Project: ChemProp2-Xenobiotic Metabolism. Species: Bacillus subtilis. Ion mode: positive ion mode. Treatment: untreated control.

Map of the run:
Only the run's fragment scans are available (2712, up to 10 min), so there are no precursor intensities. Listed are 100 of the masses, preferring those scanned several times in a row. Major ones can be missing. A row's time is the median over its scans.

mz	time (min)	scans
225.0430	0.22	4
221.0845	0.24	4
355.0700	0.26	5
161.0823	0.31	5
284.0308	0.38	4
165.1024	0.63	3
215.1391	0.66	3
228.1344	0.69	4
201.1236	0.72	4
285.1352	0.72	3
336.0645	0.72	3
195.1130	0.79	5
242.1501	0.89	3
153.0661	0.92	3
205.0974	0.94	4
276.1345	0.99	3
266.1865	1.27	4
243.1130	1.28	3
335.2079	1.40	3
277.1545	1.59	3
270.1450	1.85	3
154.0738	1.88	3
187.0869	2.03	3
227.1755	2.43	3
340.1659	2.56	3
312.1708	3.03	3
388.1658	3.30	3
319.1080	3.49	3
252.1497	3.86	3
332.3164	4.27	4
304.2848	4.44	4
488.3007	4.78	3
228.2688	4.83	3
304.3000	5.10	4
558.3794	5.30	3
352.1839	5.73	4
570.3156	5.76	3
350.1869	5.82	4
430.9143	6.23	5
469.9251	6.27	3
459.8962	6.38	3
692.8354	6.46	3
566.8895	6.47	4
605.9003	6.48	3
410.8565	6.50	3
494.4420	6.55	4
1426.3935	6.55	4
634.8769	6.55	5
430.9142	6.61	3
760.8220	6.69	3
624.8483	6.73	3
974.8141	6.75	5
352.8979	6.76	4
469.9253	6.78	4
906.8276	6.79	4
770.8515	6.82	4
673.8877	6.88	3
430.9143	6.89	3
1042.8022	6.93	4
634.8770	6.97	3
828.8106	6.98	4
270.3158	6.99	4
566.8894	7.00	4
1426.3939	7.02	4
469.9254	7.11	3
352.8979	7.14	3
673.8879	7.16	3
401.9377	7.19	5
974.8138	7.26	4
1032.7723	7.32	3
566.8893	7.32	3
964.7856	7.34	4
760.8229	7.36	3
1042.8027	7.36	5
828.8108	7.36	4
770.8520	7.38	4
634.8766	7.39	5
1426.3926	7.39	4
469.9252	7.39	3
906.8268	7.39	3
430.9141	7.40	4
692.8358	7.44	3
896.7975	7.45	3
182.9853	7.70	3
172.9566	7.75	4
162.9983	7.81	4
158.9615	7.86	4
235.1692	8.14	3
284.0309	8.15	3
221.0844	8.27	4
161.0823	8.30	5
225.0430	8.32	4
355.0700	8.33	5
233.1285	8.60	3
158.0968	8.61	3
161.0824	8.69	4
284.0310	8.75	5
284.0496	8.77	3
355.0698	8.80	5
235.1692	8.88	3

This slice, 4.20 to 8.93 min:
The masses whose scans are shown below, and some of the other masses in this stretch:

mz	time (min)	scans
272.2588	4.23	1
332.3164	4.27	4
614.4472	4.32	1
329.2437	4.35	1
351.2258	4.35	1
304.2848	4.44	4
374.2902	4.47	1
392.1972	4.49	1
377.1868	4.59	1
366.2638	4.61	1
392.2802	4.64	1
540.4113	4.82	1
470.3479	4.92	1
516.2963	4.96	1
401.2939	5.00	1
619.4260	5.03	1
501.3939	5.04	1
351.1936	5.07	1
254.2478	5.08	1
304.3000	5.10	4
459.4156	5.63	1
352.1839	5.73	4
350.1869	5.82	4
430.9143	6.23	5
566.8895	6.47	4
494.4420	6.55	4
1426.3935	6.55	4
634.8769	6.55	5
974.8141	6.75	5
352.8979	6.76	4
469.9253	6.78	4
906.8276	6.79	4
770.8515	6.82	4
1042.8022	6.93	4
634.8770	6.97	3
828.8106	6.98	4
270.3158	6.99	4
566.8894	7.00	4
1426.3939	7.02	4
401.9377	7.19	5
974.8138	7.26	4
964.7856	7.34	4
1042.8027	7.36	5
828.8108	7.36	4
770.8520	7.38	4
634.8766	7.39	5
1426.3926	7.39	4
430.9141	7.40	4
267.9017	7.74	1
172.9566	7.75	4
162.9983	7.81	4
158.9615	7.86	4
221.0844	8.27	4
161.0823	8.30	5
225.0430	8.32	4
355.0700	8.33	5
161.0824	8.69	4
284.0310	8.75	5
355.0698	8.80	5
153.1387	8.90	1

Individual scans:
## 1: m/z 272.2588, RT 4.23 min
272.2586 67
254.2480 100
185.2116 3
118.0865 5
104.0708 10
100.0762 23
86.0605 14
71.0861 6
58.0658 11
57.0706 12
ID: Likely formula C16H33NO2 ([M+H]+, ion C16H34NO2+).
Annotated peaks: 272.2586 = C16H34NO2+ precursor | 254.2480 = C16H32NO+ (loss of H2O) | 118.0865 = C5H12NO2+ (loss of C11H22) | 104.0708 = C4H10NO2+ (loss of C12H24) | 100.0762 = C5H10NO+ (loss of C11H24O) | 86.0605 = C4H8NO+ (loss of C12H26O) | 71.0861 = C5H11+ | 58.0658 = C3H8N+ | 57.0706 = C4H9+
Structure candidates for C16H33NO2 [M+H]+, most likely first: CCCCCCCCCCCCN1CCOC(O)C1 (in silico): 0.11 | none of these: 0.89

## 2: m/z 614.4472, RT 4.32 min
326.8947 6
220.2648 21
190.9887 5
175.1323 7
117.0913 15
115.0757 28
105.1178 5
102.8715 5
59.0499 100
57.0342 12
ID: Likely formula C30H60O11 ([M+NH4]+, ion C30H64NO11+). Likely class: Organooxygen compounds.
Annotated peaks: 117.0913 = C6H13O2+ | 115.0757 = C6H11O2+ | 59.0499 = C3H7O+ | 57.0342 = C3H5O+
Structure candidates for C30H60O11 [M+NH4]+, most likely first: CC(O)COC(C)COC(C)COC(C)COC(C)COC(C)COC(C)COC(C)COC(C)COCC1CO1 (in silico): 0.16 | CC(CO)OCC(C)OCC(C)OCC(C)OCC(C)OCC(C)OCC(C)OCC(C)OCC(C)OCC1CO1 (in silico): 0.06 | none of these: 0.78

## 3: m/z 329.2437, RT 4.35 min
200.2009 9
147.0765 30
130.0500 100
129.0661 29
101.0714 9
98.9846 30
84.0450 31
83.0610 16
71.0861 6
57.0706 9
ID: C17H32N2O4, [M+H]+, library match (level 2). SMILES CCCCCCCCCCCC(=O)NC(CCC(N)=O)C(=O)O The spectrum does not place double bonds or branches.
Annotated peaks: 200.2009 = C12H26NO+ (loss of C5H7NO3) | 147.0765 = C5H11N2O3+ (loss of C12H22O) | 130.0500 = C5H8NO3+ (loss of C12H25NO) | 129.0661 = C5H9N2O2+ | 101.0714 = C4H9N2O+ | 84.0450 = C4H6NO+ | 83.0610 = C4H7N2+ | 71.0861 = C5H11+ | 57.0706 = C4H9+

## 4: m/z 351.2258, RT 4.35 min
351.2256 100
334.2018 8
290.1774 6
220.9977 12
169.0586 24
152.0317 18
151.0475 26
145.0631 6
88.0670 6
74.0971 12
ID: Comes out with scan 3, and together they fit one molecule, C17H32N2O4, as [M+H]+ there and [M+Na]+ here. So this ion is probably C17H32N2NaO4+.
Annotated peaks: 351.2256 = C17H32N2NaO4+ precursor | 169.0586 = C5H10N2NaO3+ (loss of C12H22O) | 152.0317 = C5H7NNaO3+ (loss of C12H25NO) | 151.0475 = C5H8N2NaO2+ | 145.0631 = C8H10NaO+ | 74.0971 = C4H12N+
Structure candidates for C17H32N2O4 [M+Na]+, most likely first: 5-amino-2-(dodecanoylamino)-5-oxopentanoic acid, CCCCCCCCCCCC(=O)NC(CCC(N)=O)C(=O)O: 0.17 | none of these: 0.83

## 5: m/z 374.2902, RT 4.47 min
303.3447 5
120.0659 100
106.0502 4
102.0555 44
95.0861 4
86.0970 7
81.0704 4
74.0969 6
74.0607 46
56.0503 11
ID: Likely formula C20H39NO5 ([M+H]+, ion C20H40NO5+). Likely class: Carboxylic acids and derivatives.
Annotated peaks: 120.0659 = C4H10NO3+ | 106.0502 = C3H8NO3+ | 102.0555 = C4H8NO2+ | 86.0970 = C5H12N+ | 81.0704 = C6H9+ | 74.0969 = C4H12N+ | 74.0607 = C3H8NO+ | 56.0503 = C3H6N+
Structure candidates for C20H39NO5 [M+H]+, most likely first: CC(O)C(NC(=O)CCCCCCCCCCCCCCCO)C(=O)O (in silico): 0.05 | CCCCCCC(O)CCCCCCCCC(=O)NC(C(=O)O)C(C)O (in silico): 0.05 | CCCCCCCCCCCCCCC(O)C(=O)NC(C(=O)O)C(C)O (in silico): 0.03 | none of these: 0.87

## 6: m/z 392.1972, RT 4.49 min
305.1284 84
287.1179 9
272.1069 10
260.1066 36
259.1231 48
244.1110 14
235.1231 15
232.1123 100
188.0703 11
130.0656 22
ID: Likely formula C23H25N3O3 ([M+H]+, ion C23H26N3O3+).
Annotated peaks: 305.1284 = C19H17N2O2+ (loss of C4H9NO) | 287.1179 = C19H15N2O+ (loss of C4H11NO2) | 272.1069 = C19H14NO+ (loss of C4H12N2O2) | 260.1066 = C18H14NO+ (loss of C5H12N2O2) | 259.1231 = C18H15N2+ (loss of C5H11NO3) | 235.1231 = C16H15N2+ (loss of C7H11NO3) | 232.1123 = C17H14N+ (loss of C6H12N2O3) | 188.0703 = C11H10NO2+ | 130.0656 = C9H8N+

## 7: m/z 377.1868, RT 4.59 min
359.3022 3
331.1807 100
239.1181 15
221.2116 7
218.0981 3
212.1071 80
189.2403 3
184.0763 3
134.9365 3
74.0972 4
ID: Likely formula C23H24N2O3 ([M+H]+, ion C23H25N2O3+).
Annotated peaks: 331.1807 = C22H23N2O+ (loss of CH2O2) | 239.1181 = C15H15N2O+ (loss of C8H10O2) | 212.1071 = C14H14NO+ (loss of C9H11NO2)

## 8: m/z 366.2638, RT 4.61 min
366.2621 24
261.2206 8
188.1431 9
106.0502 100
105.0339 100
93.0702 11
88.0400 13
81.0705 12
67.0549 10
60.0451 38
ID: Likely formula C21H35NO4 ([M+H]+, ion C21H36NO4+). Likely class: Carboxylic acids and derivatives.
Annotated peaks: 366.2621 = C21H36NO4+ precursor | 188.1431 = C13H18N+ (loss of C8H18O4) | 106.0502 = C3H8NO3+ | 105.0339 = C7H5O+ | 93.0702 = C7H9+ | 88.0400 = C3H6NO2+ | 81.0705 = C6H9+ | 67.0549 = C5H7+ | 60.0451 = C2H6NO+

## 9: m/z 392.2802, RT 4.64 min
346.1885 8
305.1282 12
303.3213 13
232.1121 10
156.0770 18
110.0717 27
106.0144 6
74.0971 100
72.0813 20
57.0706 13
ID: Best ion formula, uncertain: C23H38NO4+. This scan alone may not settle the call.
Annotated peaks: 106.0144 = C2H4NO4+ | 74.0971 = C4H12N+ | 72.0813 = C4H10N+ | 57.0706 = C4H9+
Structure candidates for C23H37NO4 [M+H]+, most likely first: methyl 4-[11-(butylamino)-11-oxoundecoxy]benzoate, CCCCNC(=O)CCCCCCCCCCOc1ccc(C(=O)OC)cc1: 0.30 | CCN(CC)C(=O)C1CCC2C3CCC(=O)C(C)(CCC(=O)O)C3CCC12C: 0.07 | none of these: 0.63

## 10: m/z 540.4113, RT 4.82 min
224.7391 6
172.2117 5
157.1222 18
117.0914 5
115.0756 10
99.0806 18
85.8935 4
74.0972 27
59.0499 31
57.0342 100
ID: Composition C27H58NO9+; not identified further. Likely class: Organooxygen compounds.
Annotated peaks: 157.1222 = C9H17O2+ | 117.0914 = C6H13O2+ | 115.0756 = C6H11O2+ | 99.0806 = C6H11O+ | 59.0499 = C3H7O+ | 57.0342 = C3H5O+

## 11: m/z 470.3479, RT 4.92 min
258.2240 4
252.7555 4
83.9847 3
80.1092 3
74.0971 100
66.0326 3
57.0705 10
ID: Best ion formula, uncertain: C26H48NO6+.
Annotated peaks: 74.0971 = C4H12N+ | 57.0705 = C4H9+
Structure candidates for C26H44O6 [M+NH4]+, most likely first: [3-[di(nonoxy)methyl]-2-hydroxyphenyl] hydrogen carbonate, CCCCCCCCCOC(OCCCCCCCCC)c1cccc(OC(=O)O)c1O: 0.12 | none of these: 0.88

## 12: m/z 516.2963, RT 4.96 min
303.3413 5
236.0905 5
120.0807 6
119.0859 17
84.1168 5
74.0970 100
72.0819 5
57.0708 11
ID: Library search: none. Candidate ion formulas, none certain: C29H42NO7+, score 0.46. Fragments with one fitting formula: 120.0807 C8H10N+, 119.0859 C9H11+, 74.0970 C4H12N+.

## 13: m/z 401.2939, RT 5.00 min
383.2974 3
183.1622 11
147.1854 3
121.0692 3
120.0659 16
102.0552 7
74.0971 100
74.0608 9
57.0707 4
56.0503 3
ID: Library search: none. No formula scored well. Fragments with one fitting formula: 120.0659 C4H10NO3+, 102.0552 C4H8NO2+.

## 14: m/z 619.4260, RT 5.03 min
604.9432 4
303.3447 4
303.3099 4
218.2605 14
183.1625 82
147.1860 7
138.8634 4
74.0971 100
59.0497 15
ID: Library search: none. Candidate ion formulas, none certain: C42H55N2O2+, score 0.52. If right, neutral C42H54N2O2, [M+H]+. Under C42H55N2O2+: fragment formulas: 74.0971 C4H12N+, 59.0497 C3H7O+.

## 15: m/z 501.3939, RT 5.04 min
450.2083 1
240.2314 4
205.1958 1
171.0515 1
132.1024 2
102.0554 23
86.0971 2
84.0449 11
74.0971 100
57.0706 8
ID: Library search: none. No formula scored well. Fragments with one fitting formula: 102.0554 C4H8NO2+, 84.0449 C4H6NO+.

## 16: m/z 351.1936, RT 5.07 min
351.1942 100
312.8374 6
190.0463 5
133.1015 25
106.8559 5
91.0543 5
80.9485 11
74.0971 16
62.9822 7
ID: Composition C18H32KO4+; not identified further. Another ion of the same compound would help confirm this.

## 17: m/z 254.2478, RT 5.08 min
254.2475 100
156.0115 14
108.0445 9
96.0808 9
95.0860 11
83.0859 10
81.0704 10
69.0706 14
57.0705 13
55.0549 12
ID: Composition C16H32NO+; not identified further.
Annotated peaks: 254.2475 = C16H32NO+ precursor | 96.0808 = C6H10N+ (loss of C10H22O) | 95.0860 = C7H11+ (loss of C9H21NO) | 83.0859 = C6H11+ (loss of C10H21NO) | 81.0704 = C6H9+ (loss of C10H23NO) | 69.0706 = C5H9+ (loss of C11H23NO) | 57.0705 = C4H9+ (loss of C12H23NO) | 55.0549 = C4H7+ (loss of C12H25NO)

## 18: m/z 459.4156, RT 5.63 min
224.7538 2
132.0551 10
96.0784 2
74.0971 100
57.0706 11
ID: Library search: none. Candidate ion formulas, none certain: C26H55N2O4+, score 0.09. Fragments with one fitting formula: 74.0971 C4H12N+.

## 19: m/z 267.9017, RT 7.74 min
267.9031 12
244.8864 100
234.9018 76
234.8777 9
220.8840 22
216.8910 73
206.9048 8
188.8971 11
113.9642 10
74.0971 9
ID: Likely inorganic or metal-containing ion.

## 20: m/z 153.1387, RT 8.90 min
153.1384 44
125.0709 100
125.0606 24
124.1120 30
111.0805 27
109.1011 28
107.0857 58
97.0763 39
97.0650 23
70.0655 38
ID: Best ion formula, uncertain: C9H17N2+.

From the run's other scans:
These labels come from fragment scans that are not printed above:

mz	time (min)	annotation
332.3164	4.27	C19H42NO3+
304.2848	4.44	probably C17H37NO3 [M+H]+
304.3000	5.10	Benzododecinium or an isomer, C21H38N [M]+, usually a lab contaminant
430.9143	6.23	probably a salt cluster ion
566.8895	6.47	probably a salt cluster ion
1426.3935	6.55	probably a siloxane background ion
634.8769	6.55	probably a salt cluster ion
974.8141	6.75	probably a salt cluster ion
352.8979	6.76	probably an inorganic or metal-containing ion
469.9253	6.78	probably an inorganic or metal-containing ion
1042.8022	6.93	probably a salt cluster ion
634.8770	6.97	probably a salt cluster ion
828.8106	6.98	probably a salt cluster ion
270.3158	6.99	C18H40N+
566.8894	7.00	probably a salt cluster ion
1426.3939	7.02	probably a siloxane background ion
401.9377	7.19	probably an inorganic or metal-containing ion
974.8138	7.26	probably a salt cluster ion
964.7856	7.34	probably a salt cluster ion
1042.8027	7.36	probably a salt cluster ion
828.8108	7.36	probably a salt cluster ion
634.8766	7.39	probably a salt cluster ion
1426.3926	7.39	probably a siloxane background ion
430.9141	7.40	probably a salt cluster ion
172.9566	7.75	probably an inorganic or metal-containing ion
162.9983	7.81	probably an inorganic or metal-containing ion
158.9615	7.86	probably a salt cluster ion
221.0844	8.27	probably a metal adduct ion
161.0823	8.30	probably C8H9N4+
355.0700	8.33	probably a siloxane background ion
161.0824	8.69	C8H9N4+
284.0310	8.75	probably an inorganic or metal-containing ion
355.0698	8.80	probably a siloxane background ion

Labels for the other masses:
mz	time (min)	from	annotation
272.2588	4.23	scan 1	probably C16H33NO2 [M+H]+
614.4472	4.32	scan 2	probably C30H60O11 [M+NH4]+
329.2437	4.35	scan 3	putatively CCCCCCCCCCCC(=O)NC(CCC(N)=O)C(=O)O or an isomer, C17H32N2O4 [M+H]+
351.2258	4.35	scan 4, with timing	probably [M+Na]+ of the molecule that gives 329.2437 (putatively CCCCCCCCCCCC(=O)NC(CCC(N)=O)C(=O)O or an isomer)
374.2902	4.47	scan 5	probably C20H39NO5 [M+H]+
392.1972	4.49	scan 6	probably C23H25N3O3 [M+H]+
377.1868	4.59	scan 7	probably C23H24N2O3 [M+H]+
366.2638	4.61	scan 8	probably C21H35NO4 [M+H]+
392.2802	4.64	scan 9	tentatively C23H38NO4+
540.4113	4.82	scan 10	C27H58NO9+
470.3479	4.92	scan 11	tentatively C26H48NO6+
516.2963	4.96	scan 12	unknown
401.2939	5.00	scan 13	unknown
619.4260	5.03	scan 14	unknown
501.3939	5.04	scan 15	unknown
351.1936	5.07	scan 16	probably C18H32KO4+
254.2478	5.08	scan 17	C16H32NO+
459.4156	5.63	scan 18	unknown
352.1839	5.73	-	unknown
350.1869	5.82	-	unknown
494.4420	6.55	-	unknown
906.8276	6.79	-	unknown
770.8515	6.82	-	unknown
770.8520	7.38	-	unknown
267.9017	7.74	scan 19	probably an inorganic or metal-containing ion
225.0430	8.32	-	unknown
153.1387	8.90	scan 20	tentatively C9H17N2+

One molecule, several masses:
- At 4.35 min, 2 masses probably come from one molecule, putatively CCCCCCCCCCCC(=O)NC(CCC(N)=O)C(=O)O or an isomer (C17H32N2O4): 329.2437 [M+H]+ and 351.2258 [M+Na]+.